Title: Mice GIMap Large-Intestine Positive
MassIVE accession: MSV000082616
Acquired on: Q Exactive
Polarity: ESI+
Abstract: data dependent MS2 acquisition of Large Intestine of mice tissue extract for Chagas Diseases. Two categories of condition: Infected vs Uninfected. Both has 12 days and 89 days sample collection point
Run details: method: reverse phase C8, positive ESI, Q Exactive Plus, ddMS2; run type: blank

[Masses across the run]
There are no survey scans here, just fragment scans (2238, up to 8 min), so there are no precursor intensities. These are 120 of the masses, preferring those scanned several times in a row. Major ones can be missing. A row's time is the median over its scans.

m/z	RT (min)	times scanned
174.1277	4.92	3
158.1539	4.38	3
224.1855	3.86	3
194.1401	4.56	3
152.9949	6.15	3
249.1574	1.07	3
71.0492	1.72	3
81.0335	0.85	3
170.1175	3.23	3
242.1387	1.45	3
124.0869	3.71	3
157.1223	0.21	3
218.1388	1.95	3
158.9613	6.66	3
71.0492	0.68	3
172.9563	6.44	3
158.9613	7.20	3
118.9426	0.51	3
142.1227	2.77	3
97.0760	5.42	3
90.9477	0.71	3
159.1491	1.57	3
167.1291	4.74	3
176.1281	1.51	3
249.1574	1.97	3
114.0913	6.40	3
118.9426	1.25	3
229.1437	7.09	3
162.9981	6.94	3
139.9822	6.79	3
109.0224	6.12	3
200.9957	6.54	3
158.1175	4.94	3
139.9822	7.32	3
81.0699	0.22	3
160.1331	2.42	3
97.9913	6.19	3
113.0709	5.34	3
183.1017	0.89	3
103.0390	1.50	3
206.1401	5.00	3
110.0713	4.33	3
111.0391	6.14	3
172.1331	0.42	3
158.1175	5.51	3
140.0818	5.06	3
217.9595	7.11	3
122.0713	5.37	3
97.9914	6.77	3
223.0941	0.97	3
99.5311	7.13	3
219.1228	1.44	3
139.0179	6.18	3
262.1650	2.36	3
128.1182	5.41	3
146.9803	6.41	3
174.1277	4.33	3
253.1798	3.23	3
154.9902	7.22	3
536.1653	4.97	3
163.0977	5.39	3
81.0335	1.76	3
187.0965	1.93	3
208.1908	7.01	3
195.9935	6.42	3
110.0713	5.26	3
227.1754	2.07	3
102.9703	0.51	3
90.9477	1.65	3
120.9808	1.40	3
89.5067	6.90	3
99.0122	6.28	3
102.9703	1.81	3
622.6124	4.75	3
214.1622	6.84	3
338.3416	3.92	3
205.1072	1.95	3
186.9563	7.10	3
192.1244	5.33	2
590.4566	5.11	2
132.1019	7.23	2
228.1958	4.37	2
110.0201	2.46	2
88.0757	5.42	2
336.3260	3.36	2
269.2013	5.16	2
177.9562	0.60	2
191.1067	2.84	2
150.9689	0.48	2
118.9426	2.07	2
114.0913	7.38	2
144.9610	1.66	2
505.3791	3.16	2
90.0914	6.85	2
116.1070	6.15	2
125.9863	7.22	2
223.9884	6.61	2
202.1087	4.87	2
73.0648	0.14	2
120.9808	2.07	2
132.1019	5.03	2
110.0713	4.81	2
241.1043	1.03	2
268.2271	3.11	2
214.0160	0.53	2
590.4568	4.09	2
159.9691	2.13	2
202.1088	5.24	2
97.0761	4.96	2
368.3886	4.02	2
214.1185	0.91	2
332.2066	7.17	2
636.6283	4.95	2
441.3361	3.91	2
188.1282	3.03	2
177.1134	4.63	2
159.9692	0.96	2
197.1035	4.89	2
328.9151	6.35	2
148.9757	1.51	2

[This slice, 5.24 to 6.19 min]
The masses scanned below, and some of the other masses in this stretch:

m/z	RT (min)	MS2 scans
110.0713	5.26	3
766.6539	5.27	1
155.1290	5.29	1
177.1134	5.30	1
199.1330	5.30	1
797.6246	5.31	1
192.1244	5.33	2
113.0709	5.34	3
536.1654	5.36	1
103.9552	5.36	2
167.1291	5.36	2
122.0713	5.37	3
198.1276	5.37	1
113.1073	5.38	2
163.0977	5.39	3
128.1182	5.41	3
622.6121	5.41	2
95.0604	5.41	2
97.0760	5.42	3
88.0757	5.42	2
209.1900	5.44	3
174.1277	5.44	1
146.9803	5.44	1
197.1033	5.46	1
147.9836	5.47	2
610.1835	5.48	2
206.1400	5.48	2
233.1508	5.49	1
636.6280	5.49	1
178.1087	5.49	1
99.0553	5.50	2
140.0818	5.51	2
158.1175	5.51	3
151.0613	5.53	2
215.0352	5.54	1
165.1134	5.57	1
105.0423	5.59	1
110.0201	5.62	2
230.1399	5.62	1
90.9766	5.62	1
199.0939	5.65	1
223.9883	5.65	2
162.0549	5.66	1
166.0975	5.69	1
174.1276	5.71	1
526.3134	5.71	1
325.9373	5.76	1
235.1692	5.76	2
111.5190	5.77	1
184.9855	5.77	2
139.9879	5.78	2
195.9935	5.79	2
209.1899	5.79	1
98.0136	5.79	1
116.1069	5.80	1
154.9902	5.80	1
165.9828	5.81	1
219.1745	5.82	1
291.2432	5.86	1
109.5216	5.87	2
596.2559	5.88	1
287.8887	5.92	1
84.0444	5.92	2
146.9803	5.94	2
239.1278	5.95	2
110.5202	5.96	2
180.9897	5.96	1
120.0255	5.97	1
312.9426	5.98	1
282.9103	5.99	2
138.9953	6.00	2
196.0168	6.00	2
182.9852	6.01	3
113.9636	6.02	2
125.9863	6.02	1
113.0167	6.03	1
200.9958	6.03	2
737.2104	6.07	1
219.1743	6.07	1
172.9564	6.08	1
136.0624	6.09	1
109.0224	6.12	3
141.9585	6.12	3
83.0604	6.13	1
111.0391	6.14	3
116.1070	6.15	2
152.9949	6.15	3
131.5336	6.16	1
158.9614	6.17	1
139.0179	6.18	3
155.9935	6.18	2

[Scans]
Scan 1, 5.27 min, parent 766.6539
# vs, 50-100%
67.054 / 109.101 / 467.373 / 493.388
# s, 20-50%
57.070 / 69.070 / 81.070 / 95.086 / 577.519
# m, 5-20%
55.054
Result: Ion formula probably C46H88NO7+.
Assigned peaks: m/z 577.519 C37H69O4+ | m/z 493.388 C30H53O5+ | m/z 467.373 C28H51O5+ | m/z 109.101 C8H13+ | m/z 95.086 C7H11+ | m/z 81.070 C6H9+ | m/z 69.070 C5H9+ | m/z 67.054 C5H7+ | m/z 57.070 C4H9+ | m/z 55.054 C4H7+

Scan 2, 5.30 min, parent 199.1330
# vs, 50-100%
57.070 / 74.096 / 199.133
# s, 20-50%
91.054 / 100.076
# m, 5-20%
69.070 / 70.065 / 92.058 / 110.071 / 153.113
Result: Low-mass fragments fit 74.096 C4H12N+, 69.070 C5H9+, 57.070 C4H9+. No confident formula. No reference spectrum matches.

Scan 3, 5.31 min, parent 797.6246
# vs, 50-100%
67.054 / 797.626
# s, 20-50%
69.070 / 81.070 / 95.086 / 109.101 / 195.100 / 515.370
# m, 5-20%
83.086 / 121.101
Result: Ion formula probably C48H86NaO7+. (p = 0.61). Likely class: Glycerolipids.
Assigned peaks: m/z 797.626 C48H86NaO7+ precursor | m/z 515.370 C30H52NaO5+ | m/z 195.100 C9H16NaO3+ | m/z 121.101 C9H13+ | m/z 109.101 C8H13+ | m/z 95.086 C7H11+ | m/z 83.086 C6H11+ | m/z 81.070 C6H9+ | m/z 69.070 C5H9+ | m/z 67.054 C5H7+

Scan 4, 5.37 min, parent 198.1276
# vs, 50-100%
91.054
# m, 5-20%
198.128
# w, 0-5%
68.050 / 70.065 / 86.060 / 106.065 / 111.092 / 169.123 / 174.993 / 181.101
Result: Composition C14H16N+; not identified further. (p = 1.00). Likely class: Benzene and substituted derivatives.
Assigned peaks: m/z 198.128 C14H16N+ precursor | m/z 91.054 C7H7+

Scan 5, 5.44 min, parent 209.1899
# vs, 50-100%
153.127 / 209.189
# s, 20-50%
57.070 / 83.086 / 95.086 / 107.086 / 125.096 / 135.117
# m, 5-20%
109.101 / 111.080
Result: C14H26O2, seen as [M+H-H2O]+. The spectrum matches 2,4,7,9-Tetramethyl-5-decyne-4,7-diol, CC(C)CC(C)(O)C#CC(C)(O)CC(C)C (MSI level 2). Stereochemistry is not determined.
Assigned peaks: m/z 209.189 C14H25O+ precursor | m/z 153.127 C10H17O+ (C4H8 lost) | m/z 135.117 C10H15+ (C4H10O lost) | m/z 125.096 C8H13O+ (piece *C#CC(C)(O)CC(C)C) | m/z 111.080 C7H11O+ (C7H14 lost) | m/z 109.101 C8H13+ | m/z 107.086 C8H11+ | m/z 95.086 C7H11+ | m/z 83.086 C6H11+ | m/z 57.070 C4H9+ (piece *CC(C)C)

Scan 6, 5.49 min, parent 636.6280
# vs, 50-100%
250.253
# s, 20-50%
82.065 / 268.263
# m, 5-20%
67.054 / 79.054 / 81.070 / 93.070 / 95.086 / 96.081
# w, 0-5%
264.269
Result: C41H82NO3+; most likely C41H81NO3 as [M+H]+. No structure assigned. (p = 0.87).
Assigned peaks: m/z 268.263 C17H34NO+ | m/z 250.253 C17H32N+ | m/z 96.081 C6H10N+ | m/z 95.086 C7H11+ | m/z 93.070 C7H9+ | m/z 82.065 C5H8N+ | m/z 81.070 C6H9+ | m/z 79.054 C6H7+ | m/z 67.054 C5H7+

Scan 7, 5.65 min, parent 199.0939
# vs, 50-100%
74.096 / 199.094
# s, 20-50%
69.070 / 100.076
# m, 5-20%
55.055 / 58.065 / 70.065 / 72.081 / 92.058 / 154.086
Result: Low-mass fragments fit 154.086 C8H12NO2+, 70.065 C4H8N+, 69.070 C5H9+, 58.065 C3H8N+, 55.055 C4H7+. No confident formula. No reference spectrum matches.

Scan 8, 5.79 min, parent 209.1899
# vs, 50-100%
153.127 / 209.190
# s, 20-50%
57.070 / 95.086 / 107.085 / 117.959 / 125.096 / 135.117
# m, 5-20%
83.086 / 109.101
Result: Neutral formula C14H26O2 ([M+H-H2O]+); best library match 2,4,7,9-Tetramethyl-5-decyne-4,7-diol, SMILES CC(O)(C#CC(C)(O)CC(C)C)CC(C)C. Class: Organooxygen compounds.
Assigned peaks: m/z 209.190 C14H25O+ precursor | m/z 153.127 C10H17O+ (C4H8 lost) | m/z 135.117 C10H15+ (C4H10O lost) | m/z 125.096 C8H13O+ (piece *C#CC(C)(O)CC(C)C) | m/z 109.101 C8H13+ | m/z 107.085 C8H11+ | m/z 95.086 C7H11+ | m/z 83.086 C6H11+ | m/z 57.070 C4H9+ (piece *CC(C)C)

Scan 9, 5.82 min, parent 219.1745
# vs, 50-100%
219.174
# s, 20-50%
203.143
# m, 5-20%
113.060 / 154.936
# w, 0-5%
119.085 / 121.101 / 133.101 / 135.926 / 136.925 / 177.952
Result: Composition C15H23O+; not identified further. (p = 0.98). Likely class: Prenol lipids.
Assigned peaks: m/z 219.174 C15H23O+ precursor | m/z 203.143 C14H19O+ (CH4 lost) | m/z 133.101 C10H13+ (C5H10O lost) | m/z 121.101 C9H13+ (C6H10O lost) | m/z 119.085 C9H11+

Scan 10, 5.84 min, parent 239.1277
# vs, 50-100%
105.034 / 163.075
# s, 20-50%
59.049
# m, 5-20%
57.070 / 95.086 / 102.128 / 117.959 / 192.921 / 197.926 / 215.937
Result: C13H19O4+; most likely C13H18O4 as [M+H]+. No structure assigned. (p = 0.96). Likely class: Benzene and substituted derivatives.
Assigned peaks: m/z 163.075 C10H11O2+ (C3H8O2 lost) | m/z 105.034 C7H5O+ | m/z 95.086 C7H11+ | m/z 59.049 C3H7O+ | m/z 57.070 C4H9+

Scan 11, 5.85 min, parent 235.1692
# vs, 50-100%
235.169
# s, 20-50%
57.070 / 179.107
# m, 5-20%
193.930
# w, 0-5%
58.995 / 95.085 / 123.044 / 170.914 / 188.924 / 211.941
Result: C15H23O2+; most likely C15H22O2 as [M+H]+. No structure assigned. (p = 0.89).
Ranked candidates for C15H22O2 [M+H]+: 3,5-Ditert-butyl-4-hydroxybenzaldehyde, CC(C)(C)c1cc(C=O)cc(C(C)(C)C)c1O (0.10) | 3,5-Di-tert-butylsalicylaldehyde, CC(C)(C)c1cc(C=O)c(O)c(C(C)(C)C)c1 (0.10) | 3,5-Di-tert-butylbenzoic acid, CC(C)(C)c1cc(C(=O)O)cc(C(C)(C)C)c1 (0.04) | not listed (0.76)
Assigned peaks: m/z 235.169 C15H23O2+ precursor | m/z 179.107 C11H15O2+ (C4H8 lost) | m/z 123.044 C7H7O2+ | m/z 95.085 C7H11+ | m/z 57.070 C4H9+

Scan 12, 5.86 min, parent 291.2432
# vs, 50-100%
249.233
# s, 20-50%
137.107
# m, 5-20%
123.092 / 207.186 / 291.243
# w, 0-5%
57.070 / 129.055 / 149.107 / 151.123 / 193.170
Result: Ion formula probably C18H31N2O+. (p = 0.60).
Assigned peaks: m/z 291.243 C18H31N2O+ precursor | m/z 249.233 C16H29N2+ (C2H2O lost) | m/z 207.186 C13H23N2+ (C5H8O lost) | m/z 193.170 C12H21N2+ (C6H10O lost) | m/z 151.123 C9H15N2+ | m/z 137.107 C8H13N2+ | m/z 123.092 C7H11N2+ | m/z 57.070 C4H9+

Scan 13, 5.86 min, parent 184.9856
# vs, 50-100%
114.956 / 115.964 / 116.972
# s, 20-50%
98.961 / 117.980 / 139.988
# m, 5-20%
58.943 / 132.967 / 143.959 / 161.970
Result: Likely inorganic or metal-containing ion. (p = 0.80)

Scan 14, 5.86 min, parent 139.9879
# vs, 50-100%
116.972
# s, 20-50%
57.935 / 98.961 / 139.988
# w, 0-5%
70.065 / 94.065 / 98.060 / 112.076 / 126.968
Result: Likely inorganic or metal-containing ion. A better scan would help confirm this. (p = 0.78)

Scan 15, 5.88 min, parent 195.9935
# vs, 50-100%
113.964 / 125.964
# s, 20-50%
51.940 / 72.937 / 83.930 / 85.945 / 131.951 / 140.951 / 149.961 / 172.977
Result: Likely inorganic or metal-containing ion. (p = 0.80)

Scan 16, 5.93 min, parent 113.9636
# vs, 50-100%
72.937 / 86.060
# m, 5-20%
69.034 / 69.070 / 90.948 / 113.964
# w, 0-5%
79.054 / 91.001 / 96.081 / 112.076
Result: Reads as iron adduct ion (FeC2H4NO+). (p = 0.97)

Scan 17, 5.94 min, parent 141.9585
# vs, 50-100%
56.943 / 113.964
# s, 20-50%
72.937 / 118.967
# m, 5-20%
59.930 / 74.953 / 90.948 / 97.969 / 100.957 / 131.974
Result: Likely inorganic or metal-containing ion. (p = 0.80)

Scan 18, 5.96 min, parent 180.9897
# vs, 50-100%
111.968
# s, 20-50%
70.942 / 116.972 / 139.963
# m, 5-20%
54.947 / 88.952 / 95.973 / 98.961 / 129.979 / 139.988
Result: Likely inorganic or metal-containing ion. (p = 0.80)

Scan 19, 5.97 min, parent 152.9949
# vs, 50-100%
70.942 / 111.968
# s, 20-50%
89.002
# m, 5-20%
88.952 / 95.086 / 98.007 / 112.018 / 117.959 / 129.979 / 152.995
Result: Likely inorganic or metal-containing ion. A better scan would help confirm this. (p = 0.78)

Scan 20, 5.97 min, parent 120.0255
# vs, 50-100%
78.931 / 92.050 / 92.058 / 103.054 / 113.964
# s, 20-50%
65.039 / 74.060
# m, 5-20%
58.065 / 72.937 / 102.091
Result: No confident formula. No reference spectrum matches.

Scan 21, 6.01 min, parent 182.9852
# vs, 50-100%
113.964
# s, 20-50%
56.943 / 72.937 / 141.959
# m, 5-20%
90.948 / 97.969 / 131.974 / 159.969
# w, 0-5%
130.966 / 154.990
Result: Likely inorganic or metal-containing ion. (p = 0.80)

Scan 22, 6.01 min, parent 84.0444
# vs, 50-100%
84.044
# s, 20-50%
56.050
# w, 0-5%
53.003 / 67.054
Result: C4H6NO+; most likely C4H5NO as [M+H]+. No structure assigned. (p = 0.80).
Assigned peaks: m/z 84.044 C4H6NO+ precursor | m/z 56.050 C3H6N+ (CO lost)

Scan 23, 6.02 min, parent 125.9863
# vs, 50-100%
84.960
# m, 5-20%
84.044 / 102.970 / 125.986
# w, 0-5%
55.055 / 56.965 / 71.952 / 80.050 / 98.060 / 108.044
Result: Reads as calcium adduct ion (CaC3H4NO2+). (p = 0.65)

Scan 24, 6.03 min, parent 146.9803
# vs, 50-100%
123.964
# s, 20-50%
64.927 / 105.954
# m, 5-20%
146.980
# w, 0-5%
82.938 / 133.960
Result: Likely inorganic or metal-containing ion. (p = 0.80)

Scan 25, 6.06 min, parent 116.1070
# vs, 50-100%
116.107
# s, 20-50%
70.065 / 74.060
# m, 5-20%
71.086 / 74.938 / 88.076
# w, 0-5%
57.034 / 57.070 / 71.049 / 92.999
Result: Composition C6H14NO+; not identified further. (p = 1.00). Likely class: Fatty Acyls.
Assigned peaks: m/z 116.107 C6H14NO+ precursor | m/z 88.076 C4H10NO+ (C2H4 lost) | m/z 74.060 C3H8NO+ (C3H6 lost) | m/z 71.086 C5H11+ (CH3NO lost) | m/z 71.049 C4H7O+ (C2H7N lost) | m/z 70.065 C4H8N+ (C2H6O lost) | m/z 57.070 C4H9+ (C2H5NO lost) | m/z 57.034 C3H5O+ (C3H9N lost)

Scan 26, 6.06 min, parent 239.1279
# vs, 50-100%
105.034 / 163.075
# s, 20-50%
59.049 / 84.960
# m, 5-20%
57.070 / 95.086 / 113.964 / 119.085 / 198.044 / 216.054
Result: C13H19O4+; most likely C13H18O4 as [M+H]+. No structure assigned. (p = 0.82). Likely class: Benzene and substituted derivatives.
Assigned peaks: m/z 163.075 C10H11O2+ (C3H8O2 lost) | m/z 119.085 C9H11+ | m/z 105.034 C7H5O+ | m/z 95.086 C7H11+ | m/z 59.049 C3H7O+ | m/z 57.070 C4H9+

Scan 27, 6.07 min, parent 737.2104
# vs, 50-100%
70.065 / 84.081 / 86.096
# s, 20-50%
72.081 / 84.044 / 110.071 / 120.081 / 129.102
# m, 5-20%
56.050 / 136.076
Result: Ion C23H41ClF3N4O17+; neutral C23H40ClF3N4O17, RDBE 4; structure open.
Assigned peaks: m/z 129.102 C6H13N2O+ | m/z 120.081 C8H10N+ | m/z 110.071 C5H8N3+ | m/z 86.096 C5H12N+ | m/z 84.081 C5H10N+ | m/z 84.044 C4H6NO+ | m/z 72.081 C4H10N+ | m/z 70.065 C4H8N+ | m/z 56.050 C3H6N+

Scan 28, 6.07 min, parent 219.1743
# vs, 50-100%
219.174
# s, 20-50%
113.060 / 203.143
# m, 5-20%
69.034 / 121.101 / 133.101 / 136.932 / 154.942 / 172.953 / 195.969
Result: Low-mass fragments fit 133.101 C10H13+, 121.101 C9H13+, 69.034 C4H5O+. No confident formula. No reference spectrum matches.

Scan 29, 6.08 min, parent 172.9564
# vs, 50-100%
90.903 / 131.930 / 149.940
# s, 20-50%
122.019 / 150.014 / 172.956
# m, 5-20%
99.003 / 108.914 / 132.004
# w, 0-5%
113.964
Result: Likely inorganic or metal-containing ion. (p = 0.80)

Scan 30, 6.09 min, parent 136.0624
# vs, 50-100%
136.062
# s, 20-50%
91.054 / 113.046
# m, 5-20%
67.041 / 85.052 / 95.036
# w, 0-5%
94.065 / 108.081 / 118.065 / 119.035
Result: Ion formula probably C5H6N5+.

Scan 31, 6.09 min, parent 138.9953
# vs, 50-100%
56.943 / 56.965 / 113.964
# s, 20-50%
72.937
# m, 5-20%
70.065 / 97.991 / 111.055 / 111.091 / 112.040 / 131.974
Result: Likely inorganic or metal-containing ion. (p = 0.80)

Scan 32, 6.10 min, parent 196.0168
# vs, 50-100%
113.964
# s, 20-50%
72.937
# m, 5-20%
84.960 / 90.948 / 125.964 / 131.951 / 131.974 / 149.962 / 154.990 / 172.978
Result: Likely inorganic or metal-containing ion. (p = 0.80)

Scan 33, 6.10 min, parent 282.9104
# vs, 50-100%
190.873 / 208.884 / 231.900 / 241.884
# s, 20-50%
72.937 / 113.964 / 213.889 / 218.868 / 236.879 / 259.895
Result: Likely inorganic or metal-containing ion. (p = 0.80)

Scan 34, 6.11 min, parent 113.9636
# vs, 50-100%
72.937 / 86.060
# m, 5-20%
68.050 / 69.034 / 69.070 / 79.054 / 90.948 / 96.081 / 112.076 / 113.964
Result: Reads as iron adduct ion (FeC2H4NO+). A better scan would help confirm this. (p = 0.95)

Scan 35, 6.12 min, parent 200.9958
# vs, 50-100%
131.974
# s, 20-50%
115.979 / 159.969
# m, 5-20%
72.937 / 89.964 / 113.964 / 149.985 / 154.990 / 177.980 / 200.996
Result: Likely inorganic or metal-containing ion. (p = 0.80)

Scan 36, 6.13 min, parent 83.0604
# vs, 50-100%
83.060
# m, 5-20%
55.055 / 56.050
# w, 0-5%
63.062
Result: C4H7N2+; most likely C4H6N2 as [M+H]+. No structure assigned.

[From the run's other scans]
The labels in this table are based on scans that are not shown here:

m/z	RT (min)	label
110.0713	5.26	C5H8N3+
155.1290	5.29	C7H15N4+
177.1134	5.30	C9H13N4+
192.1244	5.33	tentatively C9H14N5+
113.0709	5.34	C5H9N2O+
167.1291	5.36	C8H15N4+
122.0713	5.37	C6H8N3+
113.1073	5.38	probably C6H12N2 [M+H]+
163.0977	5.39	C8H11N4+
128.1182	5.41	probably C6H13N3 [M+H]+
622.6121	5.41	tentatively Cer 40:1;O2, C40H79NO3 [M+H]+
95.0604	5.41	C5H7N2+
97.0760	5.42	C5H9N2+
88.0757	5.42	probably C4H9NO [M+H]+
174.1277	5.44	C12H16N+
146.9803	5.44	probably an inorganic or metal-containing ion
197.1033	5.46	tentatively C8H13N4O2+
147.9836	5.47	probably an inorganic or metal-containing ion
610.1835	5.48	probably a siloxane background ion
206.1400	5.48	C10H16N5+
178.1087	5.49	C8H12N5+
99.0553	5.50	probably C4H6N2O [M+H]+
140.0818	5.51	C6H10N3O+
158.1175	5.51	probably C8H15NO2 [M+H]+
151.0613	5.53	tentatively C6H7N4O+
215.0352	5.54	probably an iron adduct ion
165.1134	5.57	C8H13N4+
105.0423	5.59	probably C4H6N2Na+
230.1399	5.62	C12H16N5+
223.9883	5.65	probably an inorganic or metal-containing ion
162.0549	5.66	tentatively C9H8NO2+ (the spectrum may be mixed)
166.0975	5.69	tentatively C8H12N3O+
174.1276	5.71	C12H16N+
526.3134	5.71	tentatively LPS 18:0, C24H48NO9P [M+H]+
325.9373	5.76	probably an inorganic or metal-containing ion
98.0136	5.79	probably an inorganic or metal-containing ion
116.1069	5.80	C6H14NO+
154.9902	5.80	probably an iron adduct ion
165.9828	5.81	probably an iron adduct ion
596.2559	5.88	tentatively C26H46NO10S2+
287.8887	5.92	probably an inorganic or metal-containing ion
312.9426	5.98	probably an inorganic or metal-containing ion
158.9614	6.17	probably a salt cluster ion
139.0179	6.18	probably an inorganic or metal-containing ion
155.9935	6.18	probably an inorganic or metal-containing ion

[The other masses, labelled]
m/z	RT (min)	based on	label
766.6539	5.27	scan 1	tentatively C46H88NO7+
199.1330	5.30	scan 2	no label
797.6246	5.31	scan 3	tentatively C48H86NaO7+
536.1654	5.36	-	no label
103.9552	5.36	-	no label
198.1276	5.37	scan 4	C14H16N+
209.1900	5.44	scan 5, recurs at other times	putatively 2,4,7,9-Tetramethyl-5-decyne-4,7-diol, C14H26O2 [M+H-H2O]+, usually a lab contaminant (perhaps background, or a peak's tail)
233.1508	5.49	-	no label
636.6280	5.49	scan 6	probably C41H81NO3 [M+H]+
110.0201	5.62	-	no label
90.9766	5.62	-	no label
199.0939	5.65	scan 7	no label
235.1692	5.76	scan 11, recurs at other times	probably C15H22O2 [M+H]+ (perhaps background, or a peak's tail)
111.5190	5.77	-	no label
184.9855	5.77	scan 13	probably an inorganic or metal-containing ion
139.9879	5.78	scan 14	probably an inorganic or metal-containing ion
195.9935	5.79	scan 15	probably an inorganic or metal-containing ion
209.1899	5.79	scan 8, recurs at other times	putatively 2,4,7,9-Tetramethyl-5-decyne-4,7-diol, C14H26O2 [M+H-H2O]+, usually a lab contaminant (perhaps background, or a peak's tail)
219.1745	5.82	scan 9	C15H23O+
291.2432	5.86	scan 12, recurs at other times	tentatively C18H31N2O+ (perhaps background, or a peak's tail)
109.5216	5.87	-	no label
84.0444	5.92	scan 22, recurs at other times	probably C4H5NO [M+H]+ (perhaps background, or a peak's tail)
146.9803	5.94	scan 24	probably an inorganic or metal-containing ion
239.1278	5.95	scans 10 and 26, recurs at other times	probably C13H18O4 [M+H]+ (perhaps background, or a peak's tail)
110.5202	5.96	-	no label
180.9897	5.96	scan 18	probably an inorganic or metal-containing ion
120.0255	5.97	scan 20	no label
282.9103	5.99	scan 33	probably an inorganic or metal-containing ion
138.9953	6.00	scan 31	probably an inorganic or metal-containing ion
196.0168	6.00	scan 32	probably an inorganic or metal-containing ion
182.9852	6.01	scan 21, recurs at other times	probably an inorganic or metal-containing ion (perhaps background, or a peak's tail)
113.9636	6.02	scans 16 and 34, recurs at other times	probably an iron adduct ion (perhaps background, or a peak's tail)
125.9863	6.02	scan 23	probably a calcium adduct ion
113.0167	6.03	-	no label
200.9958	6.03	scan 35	probably an inorganic or metal-containing ion
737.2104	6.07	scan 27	C23H41ClF3N4O17+
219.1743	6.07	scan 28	no label
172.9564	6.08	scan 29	probably an inorganic or metal-containing ion
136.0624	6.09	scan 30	tentatively C5H6N5+
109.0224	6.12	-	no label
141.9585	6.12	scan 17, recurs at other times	probably an inorganic or metal-containing ion (perhaps background, or a peak's tail)
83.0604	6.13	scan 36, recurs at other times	probably C4H6N2 [M+H]+ (perhaps background, or a peak's tail)
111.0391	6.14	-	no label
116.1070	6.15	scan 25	C6H14NO+
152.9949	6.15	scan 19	probably an inorganic or metal-containing ion
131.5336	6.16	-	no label